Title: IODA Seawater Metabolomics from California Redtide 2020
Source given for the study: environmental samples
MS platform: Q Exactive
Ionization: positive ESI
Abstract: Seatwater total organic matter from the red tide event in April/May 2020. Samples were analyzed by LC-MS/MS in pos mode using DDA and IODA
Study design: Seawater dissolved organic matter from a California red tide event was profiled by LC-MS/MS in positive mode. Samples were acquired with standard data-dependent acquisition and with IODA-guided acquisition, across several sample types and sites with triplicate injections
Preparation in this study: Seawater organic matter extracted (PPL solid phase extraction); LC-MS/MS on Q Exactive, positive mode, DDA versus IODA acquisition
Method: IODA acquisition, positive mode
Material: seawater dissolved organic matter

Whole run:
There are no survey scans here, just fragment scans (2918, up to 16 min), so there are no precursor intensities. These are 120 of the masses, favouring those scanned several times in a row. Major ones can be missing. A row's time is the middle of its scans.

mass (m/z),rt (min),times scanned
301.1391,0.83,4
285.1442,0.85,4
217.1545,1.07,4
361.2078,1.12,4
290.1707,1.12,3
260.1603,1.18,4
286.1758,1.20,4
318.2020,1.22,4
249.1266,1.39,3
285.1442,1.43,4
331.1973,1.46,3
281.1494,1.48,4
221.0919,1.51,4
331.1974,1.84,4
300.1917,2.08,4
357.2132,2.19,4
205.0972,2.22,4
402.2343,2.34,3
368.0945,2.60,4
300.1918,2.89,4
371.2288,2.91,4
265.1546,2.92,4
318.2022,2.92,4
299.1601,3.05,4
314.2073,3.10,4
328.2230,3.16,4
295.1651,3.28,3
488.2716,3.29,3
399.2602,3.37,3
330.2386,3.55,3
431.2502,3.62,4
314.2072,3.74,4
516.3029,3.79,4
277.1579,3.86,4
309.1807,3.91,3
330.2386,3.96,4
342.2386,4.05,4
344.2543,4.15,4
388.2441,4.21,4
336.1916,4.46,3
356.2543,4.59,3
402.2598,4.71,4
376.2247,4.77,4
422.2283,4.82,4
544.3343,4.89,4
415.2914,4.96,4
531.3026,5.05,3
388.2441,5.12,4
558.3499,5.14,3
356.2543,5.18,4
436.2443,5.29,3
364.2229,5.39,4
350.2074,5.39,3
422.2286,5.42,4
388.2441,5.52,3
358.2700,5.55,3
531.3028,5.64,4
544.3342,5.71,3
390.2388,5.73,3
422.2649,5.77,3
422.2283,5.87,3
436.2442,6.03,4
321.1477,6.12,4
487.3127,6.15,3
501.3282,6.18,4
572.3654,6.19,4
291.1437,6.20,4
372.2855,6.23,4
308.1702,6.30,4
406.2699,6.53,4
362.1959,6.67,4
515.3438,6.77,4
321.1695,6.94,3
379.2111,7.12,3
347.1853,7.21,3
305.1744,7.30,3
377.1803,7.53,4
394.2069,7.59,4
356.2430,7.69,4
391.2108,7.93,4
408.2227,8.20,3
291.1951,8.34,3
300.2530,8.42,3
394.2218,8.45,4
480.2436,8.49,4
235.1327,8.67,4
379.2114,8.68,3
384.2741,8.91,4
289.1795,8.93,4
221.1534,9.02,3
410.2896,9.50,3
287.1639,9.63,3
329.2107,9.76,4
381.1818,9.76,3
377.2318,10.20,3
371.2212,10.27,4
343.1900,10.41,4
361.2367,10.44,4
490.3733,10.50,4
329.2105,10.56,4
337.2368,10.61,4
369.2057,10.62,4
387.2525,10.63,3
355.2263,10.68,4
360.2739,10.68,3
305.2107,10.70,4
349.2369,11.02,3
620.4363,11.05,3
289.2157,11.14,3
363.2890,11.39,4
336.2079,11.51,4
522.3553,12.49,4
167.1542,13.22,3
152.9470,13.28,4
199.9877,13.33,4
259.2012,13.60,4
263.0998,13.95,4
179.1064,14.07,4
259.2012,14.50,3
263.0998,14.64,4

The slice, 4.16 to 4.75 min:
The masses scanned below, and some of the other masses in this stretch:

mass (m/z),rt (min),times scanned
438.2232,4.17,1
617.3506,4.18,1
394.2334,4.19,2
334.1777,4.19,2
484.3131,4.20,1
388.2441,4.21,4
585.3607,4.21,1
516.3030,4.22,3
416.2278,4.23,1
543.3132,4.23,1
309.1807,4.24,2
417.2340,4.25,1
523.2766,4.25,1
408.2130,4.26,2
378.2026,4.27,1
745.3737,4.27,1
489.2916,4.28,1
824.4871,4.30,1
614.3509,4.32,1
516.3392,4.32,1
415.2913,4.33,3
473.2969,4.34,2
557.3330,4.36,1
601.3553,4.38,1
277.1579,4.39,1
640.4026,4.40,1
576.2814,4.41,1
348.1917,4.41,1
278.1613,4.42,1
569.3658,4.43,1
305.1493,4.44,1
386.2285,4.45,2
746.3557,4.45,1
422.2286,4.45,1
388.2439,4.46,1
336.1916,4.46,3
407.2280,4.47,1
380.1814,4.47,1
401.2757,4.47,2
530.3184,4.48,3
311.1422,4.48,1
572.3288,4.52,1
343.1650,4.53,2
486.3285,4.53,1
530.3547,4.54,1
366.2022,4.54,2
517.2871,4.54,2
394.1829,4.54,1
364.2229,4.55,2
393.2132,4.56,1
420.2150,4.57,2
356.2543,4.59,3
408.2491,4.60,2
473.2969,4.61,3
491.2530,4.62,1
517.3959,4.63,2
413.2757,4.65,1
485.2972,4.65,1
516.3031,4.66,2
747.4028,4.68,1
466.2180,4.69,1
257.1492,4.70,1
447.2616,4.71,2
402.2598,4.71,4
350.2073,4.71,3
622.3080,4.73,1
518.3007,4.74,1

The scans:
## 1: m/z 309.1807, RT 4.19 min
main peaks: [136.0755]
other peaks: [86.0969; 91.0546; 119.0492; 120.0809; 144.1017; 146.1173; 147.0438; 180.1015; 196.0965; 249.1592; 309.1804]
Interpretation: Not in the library, but it fragments like H-Tyr-Leu-OH (CC(C)CC(NC(=O)C(N)Cc1ccc(O)cc1)C(=O)O) offset by +14.0157 = +CH2. 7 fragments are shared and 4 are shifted. Likely C16H24N2O4, observed as [M+H]+. Reads as one more CH2 (methylated form or homolog). Treat the relationship as a lead only.
Assigned peaks:
- m/z 309.1804 precursor
- m/z 249.1592 C14H21N2O2+ loss of C2H4O2
- m/z 180.1015 C10H14NO2+
- m/z 146.1173 C7H16NO2+
- m/z 144.1017 C7H14NO2+
- m/z 136.0755 C8H10NO+
- m/z 120.0809 C8H10N+
- m/z 119.0492 C8H7O+
- m/z 91.0546 C7H7+
- m/z 86.0969 C5H12N+

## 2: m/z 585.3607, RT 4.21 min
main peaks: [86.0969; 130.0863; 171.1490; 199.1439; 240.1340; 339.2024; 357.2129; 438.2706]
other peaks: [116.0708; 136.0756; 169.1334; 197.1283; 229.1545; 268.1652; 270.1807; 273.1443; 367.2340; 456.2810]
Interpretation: Best ion formula, uncertain: C27H49N6O8+. Another ion of the same compound would help confirm this.
Assigned peaks:
- m/z 456.2810 C21H38N5O6+
- m/z 438.2706 C21H36N5O5+
- m/z 357.2129 C16H29N4O5+
- m/z 273.1443 C12H21N2O5+
- m/z 270.1807 C13H24N3O3+
- m/z 268.1652 C13H22N3O3+
- m/z 240.1340 C11H18N3O3+
- m/z 229.1545 C11H21N2O3+
- m/z 199.1439 C10H19N2O2+
- m/z 197.1283 C10H17N2O2+
- m/z 171.1490 C9H19N2O+
- m/z 169.1334 C9H17N2O+
- m/z 136.0756 C8H10NO+
- m/z 130.0863 C6H12NO2+
- m/z 116.0708 C5H10NO2+
- m/z 86.0969 C5H12N+

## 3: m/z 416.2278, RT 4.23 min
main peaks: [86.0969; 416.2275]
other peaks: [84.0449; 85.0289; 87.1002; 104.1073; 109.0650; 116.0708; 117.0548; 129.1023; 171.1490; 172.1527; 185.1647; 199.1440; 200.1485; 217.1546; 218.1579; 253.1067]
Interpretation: Small ions: 171.1490 C9H19N2O+, 129.1023 C6H13N2O+, 117.0548 C5H9O3+, 116.0708 C5H10NO2+, 109.0650 C7H9O+, 104.1073 C5H14NO+, 86.0969 C5H12N+, 85.0289 C4H5O2+, 84.0449 C4H6NO+.

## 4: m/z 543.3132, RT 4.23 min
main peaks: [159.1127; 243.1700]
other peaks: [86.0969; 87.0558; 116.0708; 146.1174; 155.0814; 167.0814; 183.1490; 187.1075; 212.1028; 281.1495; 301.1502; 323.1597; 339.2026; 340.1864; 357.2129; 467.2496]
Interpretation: Best ion formula, uncertain: C24H43N6O8+. Another ion of the same compound would help confirm this.
Assigned peaks:
- m/z 357.2129 C16H29N4O5+
- m/z 340.1864 C16H26N3O5+
- m/z 323.1597 C16H23N2O5+
- m/z 301.1502 C12H21N4O5+
- m/z 281.1495 C14H21N2O4+
- m/z 243.1700 C12H23N2O3+
- m/z 212.1028 C9H14N3O3+
- m/z 187.1075 C8H15N2O3+
- m/z 167.0814 C8H11N2O2+
- m/z 159.1127 C7H15N2O2+
- m/z 155.0814 C7H11N2O2+
- m/z 146.1174 C7H16NO2+
- m/z 87.0558 C3H7N2O+
- m/z 86.0969 C5H12N+

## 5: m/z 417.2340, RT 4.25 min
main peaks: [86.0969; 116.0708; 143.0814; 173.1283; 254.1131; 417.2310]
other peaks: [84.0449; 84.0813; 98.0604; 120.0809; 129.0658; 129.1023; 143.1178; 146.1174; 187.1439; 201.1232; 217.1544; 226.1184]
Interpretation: Likely formula C18H32N4O7 ([M+H]+, ion C18H33N4O7+).
Assigned peaks:
- m/z 417.2310 precursor
- m/z 254.1131 C11H16N3O4+
- m/z 226.1184 C10H16N3O3+
- m/z 217.1544 C10H21N2O3+
- m/z 201.1232 C9H17N2O3+
- m/z 187.1439 C9H19N2O2+
- m/z 173.1283 C8H17N2O2+
- m/z 146.1174 C7H16NO2+
- m/z 143.1178 C7H15N2O+
- m/z 143.0814 C6H11N2O2+
- m/z 129.1023 C6H13N2O+
- m/z 129.0658 C5H9N2O2+
- m/z 120.0809 C8H10N+
- m/z 116.0708 C5H10NO2+
- m/z 98.0604 C5H8NO+
- m/z 86.0969 C5H12N+
- m/z 84.0813 C5H10N+
- m/z 84.0449 C4H6NO+

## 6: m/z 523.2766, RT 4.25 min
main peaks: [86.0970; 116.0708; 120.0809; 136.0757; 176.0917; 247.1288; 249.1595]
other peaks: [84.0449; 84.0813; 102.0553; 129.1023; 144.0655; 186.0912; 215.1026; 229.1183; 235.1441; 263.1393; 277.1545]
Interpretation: Small ions: 144.0655 C6H10NO3+, 136.0757 C8H10NO+, 129.1023 C6H13N2O+, 120.0809 C8H10N+, 116.0708 C5H10NO2+, 102.0553 C4H8NO2+, 86.0970 C5H12N+, 84.0813 C5H10N+, 84.0449 C4H6NO+.

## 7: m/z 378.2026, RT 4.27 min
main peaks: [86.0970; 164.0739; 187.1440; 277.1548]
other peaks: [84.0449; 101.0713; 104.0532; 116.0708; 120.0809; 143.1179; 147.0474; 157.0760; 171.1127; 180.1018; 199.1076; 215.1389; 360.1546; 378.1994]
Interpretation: Small ions: 171.1127 C8H15N2O2+, 157.0760 C10H9N2+, 143.1179 C7H15N2O+, 120.0809 C8H10N+, 116.0708 C5H10NO2+, 101.0713 C4H9N2O+, 86.0970 C5H12N+, 84.0449 C4H6NO+.

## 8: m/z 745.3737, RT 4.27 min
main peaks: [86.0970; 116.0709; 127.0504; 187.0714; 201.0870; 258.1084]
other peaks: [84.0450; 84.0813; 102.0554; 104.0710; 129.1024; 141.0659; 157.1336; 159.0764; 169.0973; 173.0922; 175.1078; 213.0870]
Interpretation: Small ions: 173.0922 C7H13N2O3+, 169.0973 C8H13N2O2+, 159.0764 C6H11N2O3+, 157.1336 C8H17N2O+, 141.0659 C6H9N2O2+, 129.1024 C6H13N2O+, 127.0504 C5H7N2O2+, 116.0709 C5H10NO2+, 104.0710 C4H10NO2+, 102.0554 C4H8NO2+, 86.0970 C5H12N+, 84.0813 C5H10N+, 84.0450 C4H6NO+.

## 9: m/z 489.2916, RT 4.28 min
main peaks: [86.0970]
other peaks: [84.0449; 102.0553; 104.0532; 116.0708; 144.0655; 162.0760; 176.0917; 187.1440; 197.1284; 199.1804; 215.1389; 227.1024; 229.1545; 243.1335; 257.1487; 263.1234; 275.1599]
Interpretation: Small ions: 162.0760 C6H12NO4+, 144.0655 C6H10NO3+, 116.0708 C5H10NO2+, 102.0553 C4H8NO2+, 86.0970 C5H12N+, 84.0449 C4H6NO+. Ranked ion formulas (unconfirmed): C22H41N4O8+, score 0.24.

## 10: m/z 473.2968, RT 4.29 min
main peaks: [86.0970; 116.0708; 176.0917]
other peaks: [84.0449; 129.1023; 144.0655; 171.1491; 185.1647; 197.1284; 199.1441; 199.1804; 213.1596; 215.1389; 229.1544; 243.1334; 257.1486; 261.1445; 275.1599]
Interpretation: Best ion formula, uncertain: C22H41N4O7+.
Assigned peaks:
- m/z 275.1599 C12H23N2O5+
- m/z 261.1445 C11H21N2O5+
- m/z 243.1334 C11H19N2O4+
- m/z 229.1544 C11H21N2O3+
- m/z 215.1389 C10H19N2O3+
- m/z 213.1596 C11H21N2O2+
- m/z 199.1804 C11H23N2O+
- m/z 199.1441 C10H19N2O2+
- m/z 197.1284 C10H17N2O2+
- m/z 185.1647 C10H21N2O+
- m/z 176.0917 C7H14NO4+
- m/z 171.1491 C9H19N2O+
- m/z 144.0655 C6H10NO3+
- m/z 129.1023 C6H13N2O+
- m/z 116.0708 C5H10NO2+
- m/z 86.0970 C5H12N+
- m/z 84.0449 C4H6NO+

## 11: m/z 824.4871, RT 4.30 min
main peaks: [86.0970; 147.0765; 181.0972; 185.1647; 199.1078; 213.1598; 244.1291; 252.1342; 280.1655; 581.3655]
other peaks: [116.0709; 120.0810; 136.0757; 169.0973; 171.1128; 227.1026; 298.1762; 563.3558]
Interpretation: Small ions: 171.1128 C8H15N2O2+, 169.0973 C8H13N2O2+, 147.0765 C5H11N2O3+, 136.0757 C8H10NO+, 120.0810 C8H10N+, 116.0709 C5H10NO2+, 86.0970 C5H12N+.

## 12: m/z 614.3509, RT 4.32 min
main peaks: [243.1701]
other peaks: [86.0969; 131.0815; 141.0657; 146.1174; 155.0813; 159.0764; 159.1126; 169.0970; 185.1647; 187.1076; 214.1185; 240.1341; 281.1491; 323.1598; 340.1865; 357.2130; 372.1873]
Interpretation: Small ions: 159.1126 C7H15N2O2+, 159.0764 C6H11N2O3+, 146.1174 C7H16NO2+, 86.0969 C5H12N+.

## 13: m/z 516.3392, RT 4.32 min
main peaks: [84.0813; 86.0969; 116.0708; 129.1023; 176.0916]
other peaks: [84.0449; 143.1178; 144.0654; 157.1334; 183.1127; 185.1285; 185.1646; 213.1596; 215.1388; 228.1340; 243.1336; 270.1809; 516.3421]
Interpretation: Best ion formula, uncertain: C24H46N5O7+. This spectrum alone may not be enough to confirm it.
Assigned peaks:
- m/z 516.3421 precursor
- m/z 270.1809 C13H24N3O3+
- m/z 243.1336 C11H19N2O4+
- m/z 228.1340 C10H18N3O3+
- m/z 215.1388 C10H19N2O3+
- m/z 213.1596 C11H21N2O2+
- m/z 185.1646 C10H21N2O+
- m/z 185.1285 C9H17N2O2+
- m/z 183.1127 C9H15N2O2+
- m/z 176.0916 C7H14NO4+
- m/z 157.1334 C8H17N2O+
- m/z 144.0654 C6H10NO3+
- m/z 143.1178 C7H15N2O+
- m/z 129.1023 C6H13N2O+
- m/z 116.0708 C5H10NO2+
- m/z 86.0969 C5H12N+
- m/z 84.0813 C5H10N+
- m/z 84.0449 C4H6NO+

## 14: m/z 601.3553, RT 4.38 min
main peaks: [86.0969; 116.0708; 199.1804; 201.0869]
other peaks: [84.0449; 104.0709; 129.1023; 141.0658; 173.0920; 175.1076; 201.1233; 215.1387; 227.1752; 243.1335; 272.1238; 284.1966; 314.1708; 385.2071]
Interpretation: Small ions: 173.0920 C7H13N2O3+, 141.0658 C6H9N2O2+, 129.1023 C6H13N2O+, 116.0708 C5H10NO2+, 104.0709 C4H10NO2+, 86.0969 C5H12N+, 84.0449 C4H6NO+. Ranked ion formulas (unconfirmed): C27H49N6O9+, score 0.33.

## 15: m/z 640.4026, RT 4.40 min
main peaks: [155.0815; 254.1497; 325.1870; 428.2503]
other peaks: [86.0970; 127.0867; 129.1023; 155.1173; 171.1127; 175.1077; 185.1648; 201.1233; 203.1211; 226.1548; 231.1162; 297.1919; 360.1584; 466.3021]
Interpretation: Likely formula C30H53N7O8 ([M+H]+, ion C30H54N7O8+).
Assigned peaks:
- m/z 466.3021 C23H40N5O5+
- m/z 428.2503 C19H34N5O6+
- m/z 325.1870 C15H25N4O4+
- m/z 254.1497 C12H20N3O3+
- m/z 231.1162 C18H15+
- m/z 226.1548 C11H20N3O2+
- m/z 201.1233 C9H17N2O3+
- m/z 185.1648 C10H21N2O+
- m/z 175.1077 C7H15N2O3+
- m/z 171.1127 C8H15N2O2+
- m/z 155.1173 C8H15N2O+
- m/z 155.0815 C7H11N2O2+
- m/z 129.1023 C6H13N2O+
- m/z 127.0867 C6H11N2O+
- m/z 86.0970 C5H12N+

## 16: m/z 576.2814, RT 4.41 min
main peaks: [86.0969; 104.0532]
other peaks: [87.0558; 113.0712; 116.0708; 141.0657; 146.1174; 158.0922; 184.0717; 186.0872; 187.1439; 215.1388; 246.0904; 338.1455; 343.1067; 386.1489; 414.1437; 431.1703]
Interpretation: Small ions: 158.0922 C6H12N3O2+, 146.1174 C7H16NO2+, 141.0657 C6H9N2O2+, 116.0708 C5H10NO2+, 113.0712 C5H9N2O+, 87.0558 C3H7N2O+, 86.0969 C5H12N+.

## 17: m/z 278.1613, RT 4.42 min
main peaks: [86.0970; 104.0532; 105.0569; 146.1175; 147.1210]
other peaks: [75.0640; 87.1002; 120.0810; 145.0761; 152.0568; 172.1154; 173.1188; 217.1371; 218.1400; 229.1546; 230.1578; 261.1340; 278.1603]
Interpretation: Likely formula C12H24N2O3S ([M+H]+, ion C12H25N2O3S+). The selected precursor is its M+1 isotope peak.

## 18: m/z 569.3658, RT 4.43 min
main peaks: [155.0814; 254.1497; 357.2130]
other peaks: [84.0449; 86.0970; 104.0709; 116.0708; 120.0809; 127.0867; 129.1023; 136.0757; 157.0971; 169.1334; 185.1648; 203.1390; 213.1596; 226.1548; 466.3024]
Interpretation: Small ions: 157.0971 C7H13N2O2+, 155.0814 C7H11N2O2+, 136.0757 C8H10NO+, 129.1023 C6H13N2O+, 127.0867 C6H11N2O+, 116.0708 C5H10NO2+, 104.0709 C4H10NO2+, 86.0970 C5H12N+. Ranked ion formulas (unconfirmed): C27H49N6O7+, score 0.13.

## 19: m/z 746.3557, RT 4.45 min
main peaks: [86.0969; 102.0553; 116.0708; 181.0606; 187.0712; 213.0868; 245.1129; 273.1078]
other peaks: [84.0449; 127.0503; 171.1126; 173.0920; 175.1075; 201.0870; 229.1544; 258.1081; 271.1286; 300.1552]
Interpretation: Small ions: 173.0920 C7H13N2O3+, 171.1126 C8H15N2O2+, 127.0503 C5H7N2O2+, 116.0708 C5H10NO2+, 102.0553 C4H8NO2+, 86.0969 C5H12N+, 84.0449 C4H6NO+.

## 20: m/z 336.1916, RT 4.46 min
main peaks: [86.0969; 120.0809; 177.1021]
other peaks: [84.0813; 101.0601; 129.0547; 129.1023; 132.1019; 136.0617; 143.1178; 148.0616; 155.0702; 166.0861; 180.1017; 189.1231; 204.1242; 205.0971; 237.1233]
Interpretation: Tentatively Gly-Leu-Phe, CC(C)CC(NC(=O)CN)C(=O)NC(Cc1ccccc1)C(=O)O or a related isomer (C17H25N3O4, [M+H]+).
Assigned peaks:
- m/z 237.1233 C12H17N2O3+ loss of C5H9NO
- m/z 205.0971 C11H13N2O2+
- m/z 189.1231 C8H17N2O3+
- m/z 180.1017 C10H14NO2+
- m/z 177.1021 C10H13N2O+
- m/z 155.0702 C8H11O3+
- m/z 143.1178 C7H15N2O+
- m/z 132.1019 C6H14NO2+
- m/z 129.1023 C6H13N2O+
- m/z 129.0547 C6H9O3+
- m/z 120.0809 C8H10N+
- m/z 86.0969 C5H12N+
- m/z 84.0813 C5H10N+
Possible structures for C17H25N3O4 [M+H]+ (probability):
- Gly-Leu-Phe, CC(C)CC(NC(=O)CN)C(=O)NC(Cc1ccccc1)C(=O)O: 19%
- Leu-Gly-Phe, CC(C)CC(N)C(=O)NCC(=O)NC(Cc1ccccc1)C(=O)O: 6%
- Gly-Ile-Phe, CCC(C)C(NC(=O)CN)C(=O)NC(Cc1ccccc1)C(=O)O: 6%
- Gly-Phe-Leu, CC(C)CC(NC(=O)C(Cc1ccccc1)NC(=O)CN)C(=O)O: 3%
- none of these: 66%

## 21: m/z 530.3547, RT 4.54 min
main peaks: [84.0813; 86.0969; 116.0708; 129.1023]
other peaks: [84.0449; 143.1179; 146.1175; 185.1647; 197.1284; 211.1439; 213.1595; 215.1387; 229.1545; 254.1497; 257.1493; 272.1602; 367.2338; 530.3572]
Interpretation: Best ion formula, uncertain: C25H48N5O7+. This spectrum alone may not be enough to confirm it.
Assigned peaks:
- m/z 530.3572 precursor
- m/z 367.2338 C18H31N4O4+
- m/z 272.1602 C12H22N3O4+
- m/z 257.1493 C12H21N2O4+
- m/z 254.1497 C12H20N3O3+
- m/z 229.1545 C11H21N2O3+
- m/z 215.1387 C10H19N2O3+
- m/z 213.1595 C11H21N2O2+
- m/z 211.1439 C11H19N2O2+
- m/z 197.1284 C10H17N2O2+
- m/z 185.1647 C10H21N2O+
- m/z 146.1175 C7H16NO2+
- m/z 143.1179 C7H15N2O+
- m/z 129.1023 C6H13N2O+
- m/z 116.0708 C5H10NO2+
- m/z 86.0969 C5H12N+
- m/z 84.0813 C5H10N+
- m/z 84.0449 C4H6NO+

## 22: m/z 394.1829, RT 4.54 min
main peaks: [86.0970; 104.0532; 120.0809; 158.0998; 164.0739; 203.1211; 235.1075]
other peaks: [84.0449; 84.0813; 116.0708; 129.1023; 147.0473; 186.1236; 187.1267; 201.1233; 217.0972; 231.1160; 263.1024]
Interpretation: Small ions: 129.1023 C6H13N2O+, 120.0809 C8H10N+, 116.0708 C5H10NO2+, 86.0970 C5H12N+, 84.0813 C5H10N+, 84.0449 C4H6NO+.

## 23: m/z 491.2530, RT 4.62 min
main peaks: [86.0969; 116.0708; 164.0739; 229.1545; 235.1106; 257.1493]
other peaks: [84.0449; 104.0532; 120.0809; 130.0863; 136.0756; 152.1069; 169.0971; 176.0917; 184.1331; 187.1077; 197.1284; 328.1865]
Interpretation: Small ions: 169.0971 C8H13N2O2+, 152.1069 C9H14NO+, 136.0756 C8H10NO+, 130.0863 C6H12NO2+, 120.0809 C8H10N+, 116.0708 C5H10NO2+, 86.0969 C5H12N+, 84.0449 C4H6NO+.

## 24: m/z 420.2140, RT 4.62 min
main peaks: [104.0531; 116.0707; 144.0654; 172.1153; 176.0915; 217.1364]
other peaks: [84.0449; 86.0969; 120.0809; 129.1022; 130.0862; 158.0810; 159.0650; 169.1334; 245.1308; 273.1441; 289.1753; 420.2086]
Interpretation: Likely formula C18H33N3O6S ([M+H]+, ion C18H34N3O6S+).
Assigned peaks:
- m/z 289.1753 C13H25N2O5+
- m/z 273.1441 C12H21N2O5+
- m/z 217.1364 C10H21N2OS+
- m/z 176.0915 C7H14NO4+
- m/z 172.1153 C9H18NS+
- m/z 169.1334 C9H17N2O+
- m/z 159.0650 C7H11O4+
- m/z 158.0810 C7H12NO3+
- m/z 144.0654 C6H10NO3+
- m/z 130.0862 C6H12NO2+
- m/z 120.0809 C8H10N+
- m/z 116.0707 C5H10NO2+
- m/z 104.0531 C4H10NS+
- m/z 86.0969 C5H12N+
- m/z 84.0449 C4H6NO+

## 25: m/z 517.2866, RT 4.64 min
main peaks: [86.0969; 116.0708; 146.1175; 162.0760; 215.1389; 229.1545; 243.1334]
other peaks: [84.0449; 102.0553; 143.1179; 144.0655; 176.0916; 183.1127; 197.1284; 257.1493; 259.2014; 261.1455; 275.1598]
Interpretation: Small ions: 162.0760 C6H12NO4+, 146.1175 C7H16NO2+, 144.0655 C6H10NO3+, 143.1179 C7H15N2O+, 116.0708 C5H10NO2+, 102.0553 C4H8NO2+, 86.0969 C5H12N+, 84.0449 C4H6NO+.

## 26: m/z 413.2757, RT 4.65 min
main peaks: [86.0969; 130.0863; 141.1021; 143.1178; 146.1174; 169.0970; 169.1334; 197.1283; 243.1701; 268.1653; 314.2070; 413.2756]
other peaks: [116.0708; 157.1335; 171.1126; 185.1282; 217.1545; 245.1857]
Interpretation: Likely formula C20H36N4O5 ([M+H]+, ion C20H37N4O5+).
Assigned peaks:
- m/z 413.2756 precursor
- m/z 314.2070 C15H28N3O4+ loss of C5H9NO
- m/z 268.1653 C13H22N3O3+
- m/z 245.1857 C12H25N2O3+
- m/z 243.1701 C12H23N2O3+
- m/z 217.1545 C10H21N2O3+
- m/z 197.1283 C10H17N2O2+
- m/z 185.1282 C9H17N2O2+
- m/z 171.1126 C8H15N2O2+
- m/z 169.1334 C9H17N2O+
- m/z 169.0970 C8H13N2O2+
- m/z 157.1335 C8H17N2O+
- m/z 146.1174 C7H16NO2+
- m/z 143.1178 C7H15N2O+
- m/z 141.1021 C7H13N2O+
- m/z 130.0863 C6H12NO2+
- m/z 116.0708 C5H10NO2+
- m/z 86.0969 C5H12N+

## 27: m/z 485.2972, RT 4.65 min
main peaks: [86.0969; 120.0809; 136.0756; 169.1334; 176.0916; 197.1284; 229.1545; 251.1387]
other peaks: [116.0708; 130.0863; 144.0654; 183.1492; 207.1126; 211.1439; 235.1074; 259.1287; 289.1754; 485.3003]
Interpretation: Small ions: 169.1334 C9H17N2O+, 144.0654 C6H10NO3+, 136.0756 C8H10NO+, 130.0863 C6H12NO2+, 120.0809 C8H10N+, 116.0708 C5H10NO2+, 86.0969 C5H12N+.

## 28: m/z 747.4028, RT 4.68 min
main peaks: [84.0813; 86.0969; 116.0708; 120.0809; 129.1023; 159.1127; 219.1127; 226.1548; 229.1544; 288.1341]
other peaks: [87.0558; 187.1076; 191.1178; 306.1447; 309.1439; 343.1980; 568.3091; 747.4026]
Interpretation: Small ions: 159.1127 C7H15N2O2+, 129.1023 C6H13N2O+, 120.0809 C8H10N+, 116.0708 C5H10NO2+, 87.0558 C3H7N2O+, 86.0969 C5H12N+, 84.0813 C5H10N+.

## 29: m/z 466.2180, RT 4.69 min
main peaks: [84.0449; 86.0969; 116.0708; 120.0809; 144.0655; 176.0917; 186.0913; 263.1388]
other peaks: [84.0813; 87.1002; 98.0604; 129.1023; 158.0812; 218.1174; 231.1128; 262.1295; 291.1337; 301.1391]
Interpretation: Losses from the precursor: C8H13NO5 to 263.1388. Ranked ion formulas (unconfirmed): C22H32N3O8+, score 0.65. If right, neutral C22H31N3O8, [M+H]+. Under C22H32N3O8+: fragment formulas: 301.1391 C13H21N2O6+, 291.1337 C15H19N2O4+, 263.1388 C14H19N2O3+, 262.1295 C11H20NO6+, 231.1128 C13H15N2O2+, 218.1174 C13H16NO2+, 186.0913 C12H12NO+, 176.0917 C7H14NO4+, 158.0812 C7H12NO3+, 144.0655 C6H10NO3+, 129.1023 C6H13N2O+, 120.0809 C8H10N+, 116.0708 C5H10NO2+, 98.0604 C5H8NO+, 86.0969 C5H12N+, 84.0813 C5H10N+, 84.0449 C4H6NO+.

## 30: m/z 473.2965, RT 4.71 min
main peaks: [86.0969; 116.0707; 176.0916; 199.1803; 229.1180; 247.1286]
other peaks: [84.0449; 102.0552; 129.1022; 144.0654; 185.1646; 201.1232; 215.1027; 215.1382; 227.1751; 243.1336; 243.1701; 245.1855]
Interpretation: Likely formula C22H40N4O7 ([M+H]+, ion C22H41N4O7+).
Assigned peaks:
- m/z 247.1286 C10H19N2O5+
- m/z 245.1855 C12H25N2O3+
- m/z 243.1701 C12H23N2O3+
- m/z 243.1336 C11H19N2O4+
- m/z 229.1180 C10H17N2O4+
- m/z 227.1751 C12H23N2O2+
- m/z 215.1027 C9H15N2O4+
- m/z 201.1232 C9H17N2O3+
- m/z 199.1803 C11H23N2O+
- m/z 185.1646 C10H21N2O+
- m/z 176.0916 C7H14NO4+
- m/z 144.0654 C6H10NO3+
- m/z 129.1022 C6H13N2O+
- m/z 116.0707 C5H10NO2+
- m/z 102.0552 C4H8NO2+
- m/z 86.0969 C5H12N+
- m/z 84.0449 C4H6NO+

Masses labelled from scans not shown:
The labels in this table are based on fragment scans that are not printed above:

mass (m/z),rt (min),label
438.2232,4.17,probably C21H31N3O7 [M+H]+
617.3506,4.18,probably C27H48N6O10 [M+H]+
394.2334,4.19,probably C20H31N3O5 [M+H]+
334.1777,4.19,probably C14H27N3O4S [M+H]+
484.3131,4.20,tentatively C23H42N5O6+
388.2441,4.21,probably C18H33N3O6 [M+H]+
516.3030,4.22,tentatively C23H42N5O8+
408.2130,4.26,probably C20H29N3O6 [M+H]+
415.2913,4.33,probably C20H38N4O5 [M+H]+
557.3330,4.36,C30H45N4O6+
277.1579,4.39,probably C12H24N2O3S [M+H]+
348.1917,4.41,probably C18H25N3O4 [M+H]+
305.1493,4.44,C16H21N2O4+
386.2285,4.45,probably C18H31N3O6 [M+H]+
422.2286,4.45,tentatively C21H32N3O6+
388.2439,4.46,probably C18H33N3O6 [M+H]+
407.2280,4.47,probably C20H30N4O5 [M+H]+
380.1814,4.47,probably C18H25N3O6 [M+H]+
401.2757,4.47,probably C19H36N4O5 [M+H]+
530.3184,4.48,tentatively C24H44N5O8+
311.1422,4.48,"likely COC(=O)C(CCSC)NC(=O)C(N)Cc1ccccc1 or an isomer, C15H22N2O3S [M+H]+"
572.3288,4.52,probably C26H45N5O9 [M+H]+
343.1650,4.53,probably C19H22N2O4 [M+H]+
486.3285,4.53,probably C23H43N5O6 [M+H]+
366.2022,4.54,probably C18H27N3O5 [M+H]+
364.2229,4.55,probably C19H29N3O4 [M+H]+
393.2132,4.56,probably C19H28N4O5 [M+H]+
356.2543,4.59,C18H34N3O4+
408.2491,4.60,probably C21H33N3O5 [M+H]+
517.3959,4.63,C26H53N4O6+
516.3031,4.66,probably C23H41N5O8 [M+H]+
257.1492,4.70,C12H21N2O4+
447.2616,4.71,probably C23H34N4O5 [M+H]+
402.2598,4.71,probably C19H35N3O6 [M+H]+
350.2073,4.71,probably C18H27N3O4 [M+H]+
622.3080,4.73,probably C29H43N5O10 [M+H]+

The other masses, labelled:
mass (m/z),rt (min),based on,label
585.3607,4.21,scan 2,tentatively C27H49N6O8+
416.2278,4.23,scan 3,unassigned
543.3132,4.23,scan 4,tentatively C24H43N6O8+
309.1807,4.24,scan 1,probably C16H24N2O4 [M+H]+
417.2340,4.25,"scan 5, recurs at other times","probably C18H32N4O7 [M+H]+ (perhaps background, or a peak's tail)"
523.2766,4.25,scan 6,unassigned
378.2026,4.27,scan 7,unassigned
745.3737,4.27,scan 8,unassigned
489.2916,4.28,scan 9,unassigned
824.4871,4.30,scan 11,unassigned
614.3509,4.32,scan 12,unassigned
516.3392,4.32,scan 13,tentatively C24H46N5O7+
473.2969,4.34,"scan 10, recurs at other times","tentatively C22H41N4O7+ (perhaps background, or a peak's tail)"
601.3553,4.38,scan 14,unassigned
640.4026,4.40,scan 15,probably C30H53N7O8 [M+H]+
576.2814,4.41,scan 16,unassigned
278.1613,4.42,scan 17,perhaps an isotope peak of C12H25N2O3S+
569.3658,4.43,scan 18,unassigned
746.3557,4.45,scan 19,unassigned
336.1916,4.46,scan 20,"tentatively Gly-Leu-Phe or an isomer, C17H25N3O4 [M+H]+"
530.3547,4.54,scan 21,tentatively C25H48N5O7+
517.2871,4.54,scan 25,unassigned
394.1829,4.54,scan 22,unassigned
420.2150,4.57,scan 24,probably C18H33N3O6S [M+H]+
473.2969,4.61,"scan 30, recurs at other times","probably C22H40N4O7 [M+H]+ (perhaps background, or a peak's tail)"
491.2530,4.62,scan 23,unassigned
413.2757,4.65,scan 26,probably C20H36N4O5 [M+H]+
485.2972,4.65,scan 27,unassigned
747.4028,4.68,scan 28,unassigned
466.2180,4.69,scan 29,unassigned
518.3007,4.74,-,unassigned